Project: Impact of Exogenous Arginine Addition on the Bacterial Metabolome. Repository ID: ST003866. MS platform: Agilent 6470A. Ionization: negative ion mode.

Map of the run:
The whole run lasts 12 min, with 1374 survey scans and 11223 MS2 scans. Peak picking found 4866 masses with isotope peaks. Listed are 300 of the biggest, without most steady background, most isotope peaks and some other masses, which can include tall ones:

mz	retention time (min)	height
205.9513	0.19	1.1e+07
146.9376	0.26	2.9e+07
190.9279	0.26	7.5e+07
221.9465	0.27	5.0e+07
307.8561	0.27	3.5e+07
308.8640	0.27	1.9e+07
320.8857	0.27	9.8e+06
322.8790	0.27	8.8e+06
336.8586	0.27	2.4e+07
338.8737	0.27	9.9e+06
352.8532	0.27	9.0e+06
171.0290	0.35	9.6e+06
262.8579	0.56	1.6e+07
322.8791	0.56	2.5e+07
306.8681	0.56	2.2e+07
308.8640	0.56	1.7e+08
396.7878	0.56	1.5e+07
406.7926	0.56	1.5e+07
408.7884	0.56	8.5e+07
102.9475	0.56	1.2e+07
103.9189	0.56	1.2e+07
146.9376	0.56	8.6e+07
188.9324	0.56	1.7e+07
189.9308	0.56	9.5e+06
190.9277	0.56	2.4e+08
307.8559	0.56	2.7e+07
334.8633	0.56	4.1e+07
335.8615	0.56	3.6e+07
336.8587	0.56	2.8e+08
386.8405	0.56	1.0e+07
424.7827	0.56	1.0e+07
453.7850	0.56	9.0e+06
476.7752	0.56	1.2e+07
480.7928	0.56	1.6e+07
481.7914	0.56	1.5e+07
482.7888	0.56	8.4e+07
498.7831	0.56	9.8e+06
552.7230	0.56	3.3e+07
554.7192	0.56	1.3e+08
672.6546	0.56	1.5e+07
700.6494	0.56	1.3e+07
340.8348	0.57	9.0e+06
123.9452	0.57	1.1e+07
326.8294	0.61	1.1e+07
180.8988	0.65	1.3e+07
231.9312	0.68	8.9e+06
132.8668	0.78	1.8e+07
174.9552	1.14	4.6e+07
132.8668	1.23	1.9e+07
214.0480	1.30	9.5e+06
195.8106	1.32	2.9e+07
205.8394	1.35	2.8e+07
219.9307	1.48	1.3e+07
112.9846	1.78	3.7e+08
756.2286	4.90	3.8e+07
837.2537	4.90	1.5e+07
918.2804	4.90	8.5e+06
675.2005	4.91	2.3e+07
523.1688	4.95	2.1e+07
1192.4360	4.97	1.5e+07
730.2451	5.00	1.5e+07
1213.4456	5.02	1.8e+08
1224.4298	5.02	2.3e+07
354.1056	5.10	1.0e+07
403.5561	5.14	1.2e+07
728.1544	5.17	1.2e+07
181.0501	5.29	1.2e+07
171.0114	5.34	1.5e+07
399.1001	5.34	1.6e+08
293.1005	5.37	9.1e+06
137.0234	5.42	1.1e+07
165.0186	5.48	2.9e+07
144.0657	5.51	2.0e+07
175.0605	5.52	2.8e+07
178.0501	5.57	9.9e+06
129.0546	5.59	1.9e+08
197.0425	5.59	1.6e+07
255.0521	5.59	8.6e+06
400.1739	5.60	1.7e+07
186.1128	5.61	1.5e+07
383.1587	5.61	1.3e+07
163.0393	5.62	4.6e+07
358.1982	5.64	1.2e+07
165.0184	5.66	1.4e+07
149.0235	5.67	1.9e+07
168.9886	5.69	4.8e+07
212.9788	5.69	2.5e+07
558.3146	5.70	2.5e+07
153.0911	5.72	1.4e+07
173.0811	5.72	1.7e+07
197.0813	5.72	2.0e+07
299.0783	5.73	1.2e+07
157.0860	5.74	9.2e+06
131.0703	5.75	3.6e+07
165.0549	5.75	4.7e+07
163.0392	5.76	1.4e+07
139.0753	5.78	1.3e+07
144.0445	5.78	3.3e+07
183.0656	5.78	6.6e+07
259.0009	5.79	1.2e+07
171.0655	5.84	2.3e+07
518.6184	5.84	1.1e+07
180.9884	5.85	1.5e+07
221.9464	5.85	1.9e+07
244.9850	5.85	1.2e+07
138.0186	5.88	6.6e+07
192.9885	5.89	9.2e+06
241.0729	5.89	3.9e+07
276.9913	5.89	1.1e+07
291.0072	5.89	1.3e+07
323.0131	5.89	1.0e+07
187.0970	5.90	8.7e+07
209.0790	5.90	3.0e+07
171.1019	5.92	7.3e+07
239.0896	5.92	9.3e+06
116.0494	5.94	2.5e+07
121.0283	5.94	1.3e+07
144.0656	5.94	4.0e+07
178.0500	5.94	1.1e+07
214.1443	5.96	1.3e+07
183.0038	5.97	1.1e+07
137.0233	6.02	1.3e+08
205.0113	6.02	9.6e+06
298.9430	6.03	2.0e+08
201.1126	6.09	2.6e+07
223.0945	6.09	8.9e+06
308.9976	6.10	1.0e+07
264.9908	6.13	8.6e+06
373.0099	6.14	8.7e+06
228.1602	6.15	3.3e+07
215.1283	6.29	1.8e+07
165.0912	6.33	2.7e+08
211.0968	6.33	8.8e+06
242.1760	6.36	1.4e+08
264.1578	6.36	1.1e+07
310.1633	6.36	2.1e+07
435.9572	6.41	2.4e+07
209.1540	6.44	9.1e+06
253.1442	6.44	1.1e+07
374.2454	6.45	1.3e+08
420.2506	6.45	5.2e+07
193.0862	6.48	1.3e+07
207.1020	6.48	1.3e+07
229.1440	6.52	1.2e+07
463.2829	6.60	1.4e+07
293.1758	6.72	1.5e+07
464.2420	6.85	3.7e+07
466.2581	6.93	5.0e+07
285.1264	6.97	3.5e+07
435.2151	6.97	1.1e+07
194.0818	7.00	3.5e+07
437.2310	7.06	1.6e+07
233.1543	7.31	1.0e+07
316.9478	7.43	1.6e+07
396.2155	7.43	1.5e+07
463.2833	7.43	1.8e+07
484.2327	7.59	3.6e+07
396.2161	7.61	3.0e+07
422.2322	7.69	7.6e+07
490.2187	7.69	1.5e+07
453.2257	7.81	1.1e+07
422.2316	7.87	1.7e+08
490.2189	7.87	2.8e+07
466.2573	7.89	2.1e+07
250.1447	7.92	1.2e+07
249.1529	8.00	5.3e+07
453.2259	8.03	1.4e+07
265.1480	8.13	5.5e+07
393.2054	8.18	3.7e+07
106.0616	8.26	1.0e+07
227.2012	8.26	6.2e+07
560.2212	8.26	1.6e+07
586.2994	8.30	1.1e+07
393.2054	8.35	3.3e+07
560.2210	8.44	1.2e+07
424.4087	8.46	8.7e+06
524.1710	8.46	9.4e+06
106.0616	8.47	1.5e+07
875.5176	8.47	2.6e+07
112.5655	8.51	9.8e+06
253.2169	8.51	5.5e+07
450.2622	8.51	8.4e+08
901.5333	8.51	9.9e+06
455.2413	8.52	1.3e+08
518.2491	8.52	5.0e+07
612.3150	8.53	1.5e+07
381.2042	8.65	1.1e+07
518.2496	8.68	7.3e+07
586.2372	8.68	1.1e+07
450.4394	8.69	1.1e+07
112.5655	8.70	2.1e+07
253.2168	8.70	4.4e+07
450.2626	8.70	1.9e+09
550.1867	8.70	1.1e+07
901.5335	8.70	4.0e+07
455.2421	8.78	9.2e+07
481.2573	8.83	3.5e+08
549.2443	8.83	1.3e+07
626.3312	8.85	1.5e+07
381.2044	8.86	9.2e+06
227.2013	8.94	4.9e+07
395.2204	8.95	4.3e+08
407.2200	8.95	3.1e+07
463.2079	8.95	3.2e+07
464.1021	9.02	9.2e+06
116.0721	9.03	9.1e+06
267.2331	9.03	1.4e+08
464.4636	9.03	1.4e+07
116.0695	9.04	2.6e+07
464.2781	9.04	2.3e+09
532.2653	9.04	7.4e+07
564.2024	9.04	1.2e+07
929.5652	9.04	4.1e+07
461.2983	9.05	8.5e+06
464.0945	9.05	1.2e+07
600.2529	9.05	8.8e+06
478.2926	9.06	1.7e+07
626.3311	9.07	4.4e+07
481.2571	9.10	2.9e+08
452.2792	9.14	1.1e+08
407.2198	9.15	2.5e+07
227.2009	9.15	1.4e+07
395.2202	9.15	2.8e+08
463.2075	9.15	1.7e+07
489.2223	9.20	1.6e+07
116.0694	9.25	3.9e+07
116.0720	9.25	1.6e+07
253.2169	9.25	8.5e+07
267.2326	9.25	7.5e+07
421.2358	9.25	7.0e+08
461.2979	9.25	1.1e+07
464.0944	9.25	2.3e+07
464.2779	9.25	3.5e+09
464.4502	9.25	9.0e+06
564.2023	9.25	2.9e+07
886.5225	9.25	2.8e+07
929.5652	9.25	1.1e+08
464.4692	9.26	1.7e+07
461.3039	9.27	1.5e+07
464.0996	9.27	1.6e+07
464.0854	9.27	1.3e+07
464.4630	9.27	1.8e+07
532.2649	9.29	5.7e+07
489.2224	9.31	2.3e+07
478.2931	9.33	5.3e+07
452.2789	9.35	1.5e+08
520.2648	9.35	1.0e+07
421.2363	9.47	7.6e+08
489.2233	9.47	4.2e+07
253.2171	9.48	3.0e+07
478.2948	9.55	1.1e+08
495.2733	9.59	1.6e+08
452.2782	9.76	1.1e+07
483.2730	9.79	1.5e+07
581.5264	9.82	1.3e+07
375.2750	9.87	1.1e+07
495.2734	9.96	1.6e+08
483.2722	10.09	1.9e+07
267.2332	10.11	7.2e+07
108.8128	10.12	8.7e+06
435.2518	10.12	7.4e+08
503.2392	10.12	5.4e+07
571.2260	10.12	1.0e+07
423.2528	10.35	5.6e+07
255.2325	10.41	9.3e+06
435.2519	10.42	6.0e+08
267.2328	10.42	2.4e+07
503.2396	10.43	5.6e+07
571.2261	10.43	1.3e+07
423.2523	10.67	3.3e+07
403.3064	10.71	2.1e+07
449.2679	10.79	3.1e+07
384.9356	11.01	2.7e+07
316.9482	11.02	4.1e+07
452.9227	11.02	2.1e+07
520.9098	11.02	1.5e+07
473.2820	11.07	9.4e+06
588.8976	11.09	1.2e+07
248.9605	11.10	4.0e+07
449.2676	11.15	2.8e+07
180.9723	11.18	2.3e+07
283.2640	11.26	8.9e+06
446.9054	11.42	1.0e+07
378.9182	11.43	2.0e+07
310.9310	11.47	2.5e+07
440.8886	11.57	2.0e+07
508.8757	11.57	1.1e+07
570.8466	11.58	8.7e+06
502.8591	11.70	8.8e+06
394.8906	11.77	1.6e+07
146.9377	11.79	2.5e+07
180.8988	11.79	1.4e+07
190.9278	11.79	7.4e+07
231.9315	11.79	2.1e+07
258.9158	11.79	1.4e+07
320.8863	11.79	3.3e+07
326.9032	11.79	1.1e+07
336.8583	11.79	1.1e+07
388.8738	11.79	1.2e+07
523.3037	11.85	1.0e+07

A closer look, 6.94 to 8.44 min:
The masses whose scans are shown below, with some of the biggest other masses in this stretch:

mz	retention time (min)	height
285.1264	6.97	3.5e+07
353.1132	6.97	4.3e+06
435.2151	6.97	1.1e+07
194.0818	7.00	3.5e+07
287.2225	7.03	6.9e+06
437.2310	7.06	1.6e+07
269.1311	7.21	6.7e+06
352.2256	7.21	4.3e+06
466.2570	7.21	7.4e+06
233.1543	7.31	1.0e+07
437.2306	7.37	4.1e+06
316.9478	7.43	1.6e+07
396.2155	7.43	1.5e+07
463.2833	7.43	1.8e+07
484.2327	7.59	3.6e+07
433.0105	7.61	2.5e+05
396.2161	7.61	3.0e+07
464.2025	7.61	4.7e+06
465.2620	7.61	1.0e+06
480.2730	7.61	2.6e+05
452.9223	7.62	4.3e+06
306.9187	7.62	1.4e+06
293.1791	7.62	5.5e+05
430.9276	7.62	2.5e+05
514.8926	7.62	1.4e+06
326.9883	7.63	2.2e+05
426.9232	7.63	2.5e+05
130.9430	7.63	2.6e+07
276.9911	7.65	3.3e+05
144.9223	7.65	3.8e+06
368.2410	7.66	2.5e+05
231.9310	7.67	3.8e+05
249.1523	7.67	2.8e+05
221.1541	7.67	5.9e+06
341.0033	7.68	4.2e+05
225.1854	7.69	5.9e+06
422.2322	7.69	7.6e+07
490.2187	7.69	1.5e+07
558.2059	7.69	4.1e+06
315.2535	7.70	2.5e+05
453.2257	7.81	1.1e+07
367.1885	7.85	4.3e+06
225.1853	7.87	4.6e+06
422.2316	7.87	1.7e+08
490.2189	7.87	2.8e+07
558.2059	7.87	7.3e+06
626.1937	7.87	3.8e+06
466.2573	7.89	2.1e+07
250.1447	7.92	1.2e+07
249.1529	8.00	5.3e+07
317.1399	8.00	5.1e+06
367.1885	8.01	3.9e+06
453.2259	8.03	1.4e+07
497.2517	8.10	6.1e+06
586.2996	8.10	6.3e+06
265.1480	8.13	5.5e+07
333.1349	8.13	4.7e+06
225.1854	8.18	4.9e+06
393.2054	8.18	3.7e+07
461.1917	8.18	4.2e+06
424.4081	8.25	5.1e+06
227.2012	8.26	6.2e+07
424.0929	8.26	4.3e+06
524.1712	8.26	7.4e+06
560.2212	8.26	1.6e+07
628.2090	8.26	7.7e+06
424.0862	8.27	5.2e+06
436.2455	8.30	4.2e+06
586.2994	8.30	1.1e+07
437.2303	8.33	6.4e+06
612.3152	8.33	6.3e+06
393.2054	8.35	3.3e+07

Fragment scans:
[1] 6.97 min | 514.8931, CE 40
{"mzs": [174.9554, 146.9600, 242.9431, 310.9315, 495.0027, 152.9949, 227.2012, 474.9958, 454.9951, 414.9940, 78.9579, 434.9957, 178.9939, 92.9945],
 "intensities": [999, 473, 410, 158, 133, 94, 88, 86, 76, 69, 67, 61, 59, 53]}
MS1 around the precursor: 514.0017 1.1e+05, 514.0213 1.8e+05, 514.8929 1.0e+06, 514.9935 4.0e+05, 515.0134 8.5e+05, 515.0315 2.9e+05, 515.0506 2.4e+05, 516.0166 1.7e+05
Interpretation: Reads as inorganic or metal-containing ion. This scan alone may not settle the call. The spectrum may be mixed.

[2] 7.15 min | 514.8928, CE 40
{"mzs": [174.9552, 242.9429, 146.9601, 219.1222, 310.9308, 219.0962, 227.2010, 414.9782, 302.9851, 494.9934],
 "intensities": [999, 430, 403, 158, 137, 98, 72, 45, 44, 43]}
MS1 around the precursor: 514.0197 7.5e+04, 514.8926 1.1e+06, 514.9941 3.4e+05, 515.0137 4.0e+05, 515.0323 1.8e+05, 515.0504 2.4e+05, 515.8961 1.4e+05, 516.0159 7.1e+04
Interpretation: Reads as inorganic or metal-containing ion. This scan alone may not settle the call. The spectrum may be mixed.

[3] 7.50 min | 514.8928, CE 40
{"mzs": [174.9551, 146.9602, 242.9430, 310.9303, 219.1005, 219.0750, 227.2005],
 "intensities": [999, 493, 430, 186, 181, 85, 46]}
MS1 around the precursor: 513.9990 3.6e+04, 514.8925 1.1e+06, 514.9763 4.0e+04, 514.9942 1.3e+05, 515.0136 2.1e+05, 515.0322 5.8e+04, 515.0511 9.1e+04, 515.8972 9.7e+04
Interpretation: Reads as inorganic or metal-containing ion. This scan alone may not settle the call.

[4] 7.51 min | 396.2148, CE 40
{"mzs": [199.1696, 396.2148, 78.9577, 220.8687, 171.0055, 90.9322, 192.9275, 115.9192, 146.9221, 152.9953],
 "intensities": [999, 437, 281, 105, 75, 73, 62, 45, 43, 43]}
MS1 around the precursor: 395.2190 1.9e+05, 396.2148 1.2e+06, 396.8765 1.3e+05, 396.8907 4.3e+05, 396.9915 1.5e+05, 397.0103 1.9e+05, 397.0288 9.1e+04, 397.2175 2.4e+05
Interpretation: Lipid: LPE 12:0 (C17H36NO7P, [M-H]-).
Peak assignments: 78.9577: O3P-; 152.9953: C3H6O5P-; 199.1696: C12H23O2-; 396.2148: C17H35NO7P- precursor

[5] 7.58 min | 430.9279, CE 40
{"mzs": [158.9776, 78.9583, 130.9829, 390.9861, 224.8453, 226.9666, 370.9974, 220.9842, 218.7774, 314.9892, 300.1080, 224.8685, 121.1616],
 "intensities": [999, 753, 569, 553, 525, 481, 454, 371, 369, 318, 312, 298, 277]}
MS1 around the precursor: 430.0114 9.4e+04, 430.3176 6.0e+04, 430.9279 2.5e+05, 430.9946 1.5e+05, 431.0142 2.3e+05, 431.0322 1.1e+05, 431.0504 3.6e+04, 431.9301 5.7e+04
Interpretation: Reads as inorganic or metal-containing ion. The spectrum may be mixed.

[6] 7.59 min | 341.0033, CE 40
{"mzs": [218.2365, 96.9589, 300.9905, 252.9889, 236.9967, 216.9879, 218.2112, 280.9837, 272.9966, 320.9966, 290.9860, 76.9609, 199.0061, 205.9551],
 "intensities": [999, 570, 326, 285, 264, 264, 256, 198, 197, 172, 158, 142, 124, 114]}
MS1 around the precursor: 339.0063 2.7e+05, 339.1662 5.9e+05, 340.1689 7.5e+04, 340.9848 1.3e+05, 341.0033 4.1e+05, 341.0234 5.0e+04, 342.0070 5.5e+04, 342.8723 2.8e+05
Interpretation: Neutral losses: HF to 320.9966, C2H4O2 to 280.9837.

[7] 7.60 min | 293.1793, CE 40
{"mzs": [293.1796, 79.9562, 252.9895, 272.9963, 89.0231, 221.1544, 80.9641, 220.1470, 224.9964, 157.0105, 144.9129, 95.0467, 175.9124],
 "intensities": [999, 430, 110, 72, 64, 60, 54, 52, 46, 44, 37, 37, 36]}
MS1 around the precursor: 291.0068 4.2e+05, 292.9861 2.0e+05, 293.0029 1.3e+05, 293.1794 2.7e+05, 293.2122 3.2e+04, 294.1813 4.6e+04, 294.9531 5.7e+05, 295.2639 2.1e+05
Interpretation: C14H29O4S-; most likely C14H30O4S as [M-H]-. No structure assigned. The spectrum may be mixed.
Ranked candidates for C14H30O4S [M-H]-: sodium-tetradecyl-sulfate, CCCCC(CC)CCC(CC(C)C)OS(=O)(=O)O: 0.20; 1-hydroxytetradecane-1-sulfonic acid, CCCCCCCCCCCCCC(O)S(=O)(=O)O: 0.05; 13-hydroxytetradecane-2-sulfonic acid, CC(O)CCCCCCCCCCC(C)S(=O)(=O)O: 0.04; Myristyl sulfate, CCCCCCCCCCCCCCOS(=O)(=O)O: 0.04; not listed: 0.67
Peak assignments: 80.9641: HO3S-; 89.0231: C3H5O3-; 293.1796: C14H29O4S- precursor

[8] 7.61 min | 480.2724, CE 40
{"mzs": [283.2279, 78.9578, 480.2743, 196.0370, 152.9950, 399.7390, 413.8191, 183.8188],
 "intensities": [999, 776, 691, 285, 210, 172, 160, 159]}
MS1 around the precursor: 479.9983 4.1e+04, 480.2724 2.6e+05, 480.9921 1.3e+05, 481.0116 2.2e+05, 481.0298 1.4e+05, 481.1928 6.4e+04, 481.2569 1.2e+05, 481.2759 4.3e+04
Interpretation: The ion is C22H43NO8P-. Likely class: Glycerophospholipids.
Peak assignments: 78.9578: O3P-; 152.9950: C3H6O5P-; 283.2279: C17H31O3-; 480.2743: C22H43NO8P- precursor

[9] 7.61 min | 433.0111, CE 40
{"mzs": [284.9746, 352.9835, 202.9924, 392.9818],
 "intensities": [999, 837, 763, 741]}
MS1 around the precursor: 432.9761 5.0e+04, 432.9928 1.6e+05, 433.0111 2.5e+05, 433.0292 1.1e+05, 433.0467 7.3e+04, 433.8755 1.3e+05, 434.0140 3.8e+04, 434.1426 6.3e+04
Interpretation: Reads as inorganic or metal-containing ion. The spectrum may be mixed.

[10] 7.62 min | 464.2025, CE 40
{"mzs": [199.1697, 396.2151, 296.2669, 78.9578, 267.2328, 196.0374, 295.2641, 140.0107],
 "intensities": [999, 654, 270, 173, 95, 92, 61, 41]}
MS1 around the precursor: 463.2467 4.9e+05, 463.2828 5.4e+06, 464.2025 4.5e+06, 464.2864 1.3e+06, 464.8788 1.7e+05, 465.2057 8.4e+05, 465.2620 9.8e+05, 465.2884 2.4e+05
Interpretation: Comes out with scan 4, and the two masses fit one molecule, C17H36NO7P, as [M-H]- there and [M-H+HCOONa]- here. Tentatively the lipid LPE 12:0 (C17H36NO7P, [M-H+HCOONa]-). Another ion of the same compound would help confirm this.
Peak assignments: 78.9578: O3P-; 199.1697: C12H23O2-; 267.2328: C17H31O2-; 396.2151: C17H35NO7P- loss of CHNaO2

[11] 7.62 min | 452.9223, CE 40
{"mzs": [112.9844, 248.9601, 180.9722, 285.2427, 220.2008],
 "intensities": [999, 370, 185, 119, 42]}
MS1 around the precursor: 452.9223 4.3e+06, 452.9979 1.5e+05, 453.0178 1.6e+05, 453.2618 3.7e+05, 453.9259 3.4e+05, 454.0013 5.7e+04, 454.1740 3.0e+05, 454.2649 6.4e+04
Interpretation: Reads as inorganic or metal-containing ion.

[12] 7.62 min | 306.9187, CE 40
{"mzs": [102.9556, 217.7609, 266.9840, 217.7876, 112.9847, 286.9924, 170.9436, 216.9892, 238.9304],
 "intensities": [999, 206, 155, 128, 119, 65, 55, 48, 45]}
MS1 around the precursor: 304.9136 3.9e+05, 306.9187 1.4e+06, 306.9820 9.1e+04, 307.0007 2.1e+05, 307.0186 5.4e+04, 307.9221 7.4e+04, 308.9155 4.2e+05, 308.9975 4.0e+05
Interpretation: Reads as inorganic or metal-containing ion.

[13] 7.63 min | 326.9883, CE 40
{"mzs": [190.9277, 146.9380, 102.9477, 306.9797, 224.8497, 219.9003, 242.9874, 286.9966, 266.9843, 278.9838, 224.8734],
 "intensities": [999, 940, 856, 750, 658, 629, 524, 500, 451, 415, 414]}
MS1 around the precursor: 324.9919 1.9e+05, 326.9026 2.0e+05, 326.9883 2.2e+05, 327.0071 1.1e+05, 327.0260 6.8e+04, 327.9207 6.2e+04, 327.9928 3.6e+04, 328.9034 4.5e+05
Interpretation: Reads as inorganic or metal-containing ion. The spectrum may be mixed.

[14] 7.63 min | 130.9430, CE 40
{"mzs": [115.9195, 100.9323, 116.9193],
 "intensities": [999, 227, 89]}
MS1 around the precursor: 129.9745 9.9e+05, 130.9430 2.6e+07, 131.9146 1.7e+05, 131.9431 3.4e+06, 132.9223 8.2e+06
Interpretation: Reads as inorganic or metal-containing ion.

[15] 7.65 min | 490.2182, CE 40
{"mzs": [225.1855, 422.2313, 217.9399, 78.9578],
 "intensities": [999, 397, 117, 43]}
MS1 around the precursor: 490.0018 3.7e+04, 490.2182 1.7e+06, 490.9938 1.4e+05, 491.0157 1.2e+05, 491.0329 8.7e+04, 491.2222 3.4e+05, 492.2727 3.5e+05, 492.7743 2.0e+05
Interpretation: Tentatively the lipid LPE 14:1 (C19H38NO7P, [M-H+HCOONa]-). Another ion of the same compound would help confirm this.
Peak assignments: 78.9578: O3P-; 225.1855: C14H25O2-

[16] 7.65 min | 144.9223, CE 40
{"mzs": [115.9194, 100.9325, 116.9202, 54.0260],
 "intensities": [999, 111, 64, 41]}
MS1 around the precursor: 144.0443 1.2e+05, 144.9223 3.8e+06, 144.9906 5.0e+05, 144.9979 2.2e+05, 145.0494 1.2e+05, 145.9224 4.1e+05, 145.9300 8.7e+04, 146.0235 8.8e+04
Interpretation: Probably not a sample metabolite as such: iron adduct ion, FeC2HO4-. This scan alone may not settle the call.

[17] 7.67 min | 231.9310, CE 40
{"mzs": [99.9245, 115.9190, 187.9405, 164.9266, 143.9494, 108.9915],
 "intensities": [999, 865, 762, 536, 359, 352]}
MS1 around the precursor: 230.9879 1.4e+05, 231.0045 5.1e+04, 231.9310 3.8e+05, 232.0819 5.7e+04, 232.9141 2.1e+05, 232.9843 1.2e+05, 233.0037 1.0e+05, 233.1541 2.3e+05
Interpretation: Reads as inorganic or metal-containing ion.

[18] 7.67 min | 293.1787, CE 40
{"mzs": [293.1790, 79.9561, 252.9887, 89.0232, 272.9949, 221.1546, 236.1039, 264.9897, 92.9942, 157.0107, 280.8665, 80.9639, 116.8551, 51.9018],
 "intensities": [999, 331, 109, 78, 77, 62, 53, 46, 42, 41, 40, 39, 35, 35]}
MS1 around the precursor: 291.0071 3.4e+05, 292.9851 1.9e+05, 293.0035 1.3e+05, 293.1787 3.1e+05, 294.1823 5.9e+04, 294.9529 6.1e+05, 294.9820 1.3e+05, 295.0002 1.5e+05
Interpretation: C14H29O4S-; most likely C14H30O4S as [M-H]-. No structure assigned. The spectrum may be mixed.

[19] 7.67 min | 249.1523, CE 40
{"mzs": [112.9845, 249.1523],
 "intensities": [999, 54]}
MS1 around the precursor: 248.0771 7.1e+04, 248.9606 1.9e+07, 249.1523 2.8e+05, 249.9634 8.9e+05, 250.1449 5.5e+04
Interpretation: The ion is C12H25O3S-. This scan alone may not settle the call. Much of the strong signal is not assigned to this ion. The spectrum may be mixed.

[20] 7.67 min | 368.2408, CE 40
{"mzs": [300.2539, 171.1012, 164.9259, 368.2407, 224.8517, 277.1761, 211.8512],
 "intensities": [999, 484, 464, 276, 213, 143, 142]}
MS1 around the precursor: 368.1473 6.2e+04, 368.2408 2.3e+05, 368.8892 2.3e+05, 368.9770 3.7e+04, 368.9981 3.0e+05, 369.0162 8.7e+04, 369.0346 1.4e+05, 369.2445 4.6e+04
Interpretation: Best ion formula, uncertain: C18H35NNaO5-. Another ion of the same compound would help confirm this. The spectrum may be mixed.
Peak assignments: 171.1012: C9H15O3-; 277.1761: C15H26NaO3- loss of C3H9NO2; 300.2539: C17H34NO3- loss of CHNaO2; 368.2407: C18H35NNaO5- precursor

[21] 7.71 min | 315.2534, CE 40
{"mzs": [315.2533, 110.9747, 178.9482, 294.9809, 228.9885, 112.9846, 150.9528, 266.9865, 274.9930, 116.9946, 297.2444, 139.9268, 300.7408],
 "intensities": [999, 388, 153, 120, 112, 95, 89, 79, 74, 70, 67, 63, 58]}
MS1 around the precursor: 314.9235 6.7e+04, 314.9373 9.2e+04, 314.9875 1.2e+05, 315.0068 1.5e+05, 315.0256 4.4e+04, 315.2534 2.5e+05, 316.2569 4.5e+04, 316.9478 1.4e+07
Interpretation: Best ion formula, uncertain: C18H35O4-. The spectrum may be mixed.

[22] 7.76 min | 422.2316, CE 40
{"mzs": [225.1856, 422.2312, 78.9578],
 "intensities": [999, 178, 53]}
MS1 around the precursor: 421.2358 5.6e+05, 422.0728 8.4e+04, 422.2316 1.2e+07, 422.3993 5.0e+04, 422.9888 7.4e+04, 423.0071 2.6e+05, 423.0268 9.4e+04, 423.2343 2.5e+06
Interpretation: Elutes with scan 15, and the two masses fit one molecule, C19H38NO7P, as [M-H+HCOONa]- there and [M-H]- here. Lipid: LPE 14:1 (C19H38NO7P, [M-H]-).
Peak assignments: 78.9578: O3P-; 225.1856: C14H25O2-; 422.2312: C19H37NO7P- precursor

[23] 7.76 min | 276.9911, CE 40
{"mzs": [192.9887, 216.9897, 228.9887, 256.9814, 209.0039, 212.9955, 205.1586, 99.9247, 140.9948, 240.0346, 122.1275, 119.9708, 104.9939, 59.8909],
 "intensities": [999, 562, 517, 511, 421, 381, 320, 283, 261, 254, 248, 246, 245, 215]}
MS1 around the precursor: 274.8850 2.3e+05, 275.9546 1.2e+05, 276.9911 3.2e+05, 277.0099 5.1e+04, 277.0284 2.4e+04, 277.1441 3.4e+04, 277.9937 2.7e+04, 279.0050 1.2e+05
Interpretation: Neutral losses: HF to 256.9814, CH4S to 228.9887.

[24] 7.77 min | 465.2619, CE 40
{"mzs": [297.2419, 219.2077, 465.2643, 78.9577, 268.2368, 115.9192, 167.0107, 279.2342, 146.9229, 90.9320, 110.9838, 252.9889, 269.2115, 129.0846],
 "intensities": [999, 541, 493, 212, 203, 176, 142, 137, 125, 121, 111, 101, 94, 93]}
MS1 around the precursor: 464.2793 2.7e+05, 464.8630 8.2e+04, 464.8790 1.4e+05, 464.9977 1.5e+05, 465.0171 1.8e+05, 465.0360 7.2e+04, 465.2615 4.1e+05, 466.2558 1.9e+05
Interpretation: Tentative formulas, best first: C22H42O8P- 0.67. Top candidate: [M-H]- of C22H43O8P. Assuming C22H42O8P-: assigned product ions: 297.2419 C18H33O3-, 279.2342 C18H31O2-, 269.2115 C16H29O3-, 219.2077 C16H27-, 110.9838 CH4O4P-, 78.9577 O3P-. The spectrum may be mixed.

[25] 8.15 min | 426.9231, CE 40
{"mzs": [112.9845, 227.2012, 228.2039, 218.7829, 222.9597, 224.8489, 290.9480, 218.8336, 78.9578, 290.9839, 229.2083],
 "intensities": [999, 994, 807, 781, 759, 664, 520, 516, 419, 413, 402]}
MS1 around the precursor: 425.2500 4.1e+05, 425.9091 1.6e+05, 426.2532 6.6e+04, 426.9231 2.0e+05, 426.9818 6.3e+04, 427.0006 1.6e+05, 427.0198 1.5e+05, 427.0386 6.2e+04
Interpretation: Reads as inorganic or metal-containing ion. The spectrum may be mixed.

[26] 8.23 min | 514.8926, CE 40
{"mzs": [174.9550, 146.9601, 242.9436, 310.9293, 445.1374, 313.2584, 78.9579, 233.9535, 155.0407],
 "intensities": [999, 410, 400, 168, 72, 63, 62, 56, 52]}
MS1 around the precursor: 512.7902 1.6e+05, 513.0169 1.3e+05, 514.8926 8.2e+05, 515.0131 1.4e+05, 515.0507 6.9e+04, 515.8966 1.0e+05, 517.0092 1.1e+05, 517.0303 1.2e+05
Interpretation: Reads as inorganic or metal-containing ion. This scan alone may not settle the call.

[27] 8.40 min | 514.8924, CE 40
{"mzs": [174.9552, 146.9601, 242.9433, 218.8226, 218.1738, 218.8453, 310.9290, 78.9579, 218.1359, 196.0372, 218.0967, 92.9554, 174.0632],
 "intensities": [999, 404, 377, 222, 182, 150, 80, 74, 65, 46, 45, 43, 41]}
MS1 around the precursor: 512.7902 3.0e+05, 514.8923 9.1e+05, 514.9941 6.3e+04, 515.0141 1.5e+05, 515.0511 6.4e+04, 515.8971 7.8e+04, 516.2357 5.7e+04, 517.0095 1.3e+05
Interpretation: Reads as inorganic or metal-containing ion.

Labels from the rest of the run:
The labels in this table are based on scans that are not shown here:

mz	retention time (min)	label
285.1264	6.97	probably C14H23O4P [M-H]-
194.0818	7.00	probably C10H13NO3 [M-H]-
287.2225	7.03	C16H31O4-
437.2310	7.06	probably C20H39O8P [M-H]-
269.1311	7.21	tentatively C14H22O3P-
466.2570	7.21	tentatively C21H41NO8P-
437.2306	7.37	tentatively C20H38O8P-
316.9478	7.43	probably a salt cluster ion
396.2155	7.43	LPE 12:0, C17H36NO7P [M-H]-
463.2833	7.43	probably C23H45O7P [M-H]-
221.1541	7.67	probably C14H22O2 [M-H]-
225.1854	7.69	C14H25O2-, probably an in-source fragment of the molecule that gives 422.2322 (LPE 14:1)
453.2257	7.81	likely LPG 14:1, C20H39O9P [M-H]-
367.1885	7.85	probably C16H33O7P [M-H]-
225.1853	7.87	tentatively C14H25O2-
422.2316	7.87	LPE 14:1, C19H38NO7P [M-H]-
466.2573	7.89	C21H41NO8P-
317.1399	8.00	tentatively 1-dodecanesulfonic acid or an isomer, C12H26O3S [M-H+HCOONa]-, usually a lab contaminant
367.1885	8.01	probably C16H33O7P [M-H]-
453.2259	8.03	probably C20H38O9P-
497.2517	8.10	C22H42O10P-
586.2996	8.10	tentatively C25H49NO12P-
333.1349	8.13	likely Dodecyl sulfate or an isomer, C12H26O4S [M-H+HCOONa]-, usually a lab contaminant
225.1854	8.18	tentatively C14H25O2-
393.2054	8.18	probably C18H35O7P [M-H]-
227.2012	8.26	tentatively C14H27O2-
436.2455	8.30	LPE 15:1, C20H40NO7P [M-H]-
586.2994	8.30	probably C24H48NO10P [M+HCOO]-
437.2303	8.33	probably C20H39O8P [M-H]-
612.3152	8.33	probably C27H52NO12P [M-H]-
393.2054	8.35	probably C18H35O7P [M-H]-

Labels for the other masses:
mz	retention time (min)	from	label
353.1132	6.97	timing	probably [M-H+HCOONa]- of the molecule that gives 285.1264 (C14H23O4P)
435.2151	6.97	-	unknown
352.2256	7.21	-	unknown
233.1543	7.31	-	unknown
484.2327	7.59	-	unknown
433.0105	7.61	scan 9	probably an inorganic or metal-containing ion
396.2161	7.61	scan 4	LPE 12:0, C17H36NO7P [M-H]-
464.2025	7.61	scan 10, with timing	probably [M-H+HCOONa]- of the molecule that gives 396.2161 (LPE 12:0)
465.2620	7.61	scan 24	unknown
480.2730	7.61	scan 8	C22H43NO8P-
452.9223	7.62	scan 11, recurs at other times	probably an inorganic or metal-containing ion (perhaps background, or a peak's tail)
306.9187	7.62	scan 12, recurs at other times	probably an inorganic or metal-containing ion (perhaps background, or a peak's tail)
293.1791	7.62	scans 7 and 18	probably C14H30O4S [M-H]- (the spectrum may be mixed)
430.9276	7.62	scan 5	probably an inorganic or metal-containing ion
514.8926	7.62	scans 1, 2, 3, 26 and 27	probably an inorganic or metal-containing ion
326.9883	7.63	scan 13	probably an inorganic or metal-containing ion
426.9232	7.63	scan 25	probably an inorganic or metal-containing ion
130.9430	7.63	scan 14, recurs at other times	probably an inorganic or metal-containing ion (perhaps background, or a peak's tail)
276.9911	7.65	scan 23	unknown
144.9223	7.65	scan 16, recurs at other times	probably an iron adduct ion (perhaps background, or a peak's tail)
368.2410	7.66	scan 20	tentatively C18H35NNaO5- (the spectrum may be mixed)
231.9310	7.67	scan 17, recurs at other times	probably an inorganic or metal-containing ion (perhaps background, or a peak's tail)
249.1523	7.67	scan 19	probably C12H25O3S- (the spectrum may be mixed)
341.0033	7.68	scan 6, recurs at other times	unknown (perhaps background, or a peak's tail)
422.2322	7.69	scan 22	LPE 14:1, C19H38NO7P [M-H]-
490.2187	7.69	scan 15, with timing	probably [M-H+HCOONa]- of the molecule that gives 422.2322 (LPE 14:1)
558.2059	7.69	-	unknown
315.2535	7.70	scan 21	tentatively C18H35O4- (the spectrum may be mixed)
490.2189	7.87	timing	probably [M-H+HCOONa]- of the molecule that gives 422.2316 (LPE 14:1)
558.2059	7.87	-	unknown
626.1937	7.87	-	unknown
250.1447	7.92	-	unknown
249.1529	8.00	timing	probably [M-H]- of the molecule that gives 317.1399 (tentatively 1-dodecanesulfonic acid or an isomer), usually a lab contaminant
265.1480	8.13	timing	probably [M-H]- of the molecule that gives 333.1349 (likely Dodecyl sulfate or an isomer), usually a lab contaminant
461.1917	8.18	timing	probably [M-H+HCOONa]- of the molecule that gives 393.2054 (C18H35O7P)
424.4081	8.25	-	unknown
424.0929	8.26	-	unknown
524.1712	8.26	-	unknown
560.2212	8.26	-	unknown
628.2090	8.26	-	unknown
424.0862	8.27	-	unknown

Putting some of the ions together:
- At 6.97 min, 2 masses probably come from one molecule, C14H23O4P: 285.1264 [M-H]- and 353.1132 [M-H+HCOONa]-.
- At 7.61 min, 2 masses probably come from one molecule, LPE 12:0 (C17H36NO7P): 396.2161 [M-H]- and 464.2025 [M-H+HCOONa]-.
- At 7.69 min, 3 masses probably come from one molecule, LPE 14:1 (C19H38NO7P): 422.2322 [M-H]-, 490.2187 [M-H+HCOONa]- and 225.1854 fragment.
- At 7.87 min, 2 masses probably come from one molecule, LPE 14:1 (C19H38NO7P): 422.2316 [M-H]- and 490.2189 [M-H+HCOONa]-.
- At 8.00 min, 2 masses probably come from one molecule, tentatively 1-dodecanesulfonic acid or an isomer (C12H26O3S), usually a lab contaminant: 317.1399 [M-H+HCOONa]- and 249.1529 [M-H]-.
- At 8.13 min, 2 masses probably come from one molecule, likely Dodecyl sulfate or an isomer (C12H26O4S), usually a lab contaminant: 333.1349 [M-H+HCOONa]- and 265.1480 [M-H]-.
- At 8.18 min, 2 masses probably come from one molecule, C18H35O7P: 393.2054 [M-H]- and 461.1917 [M-H+HCOONa]-.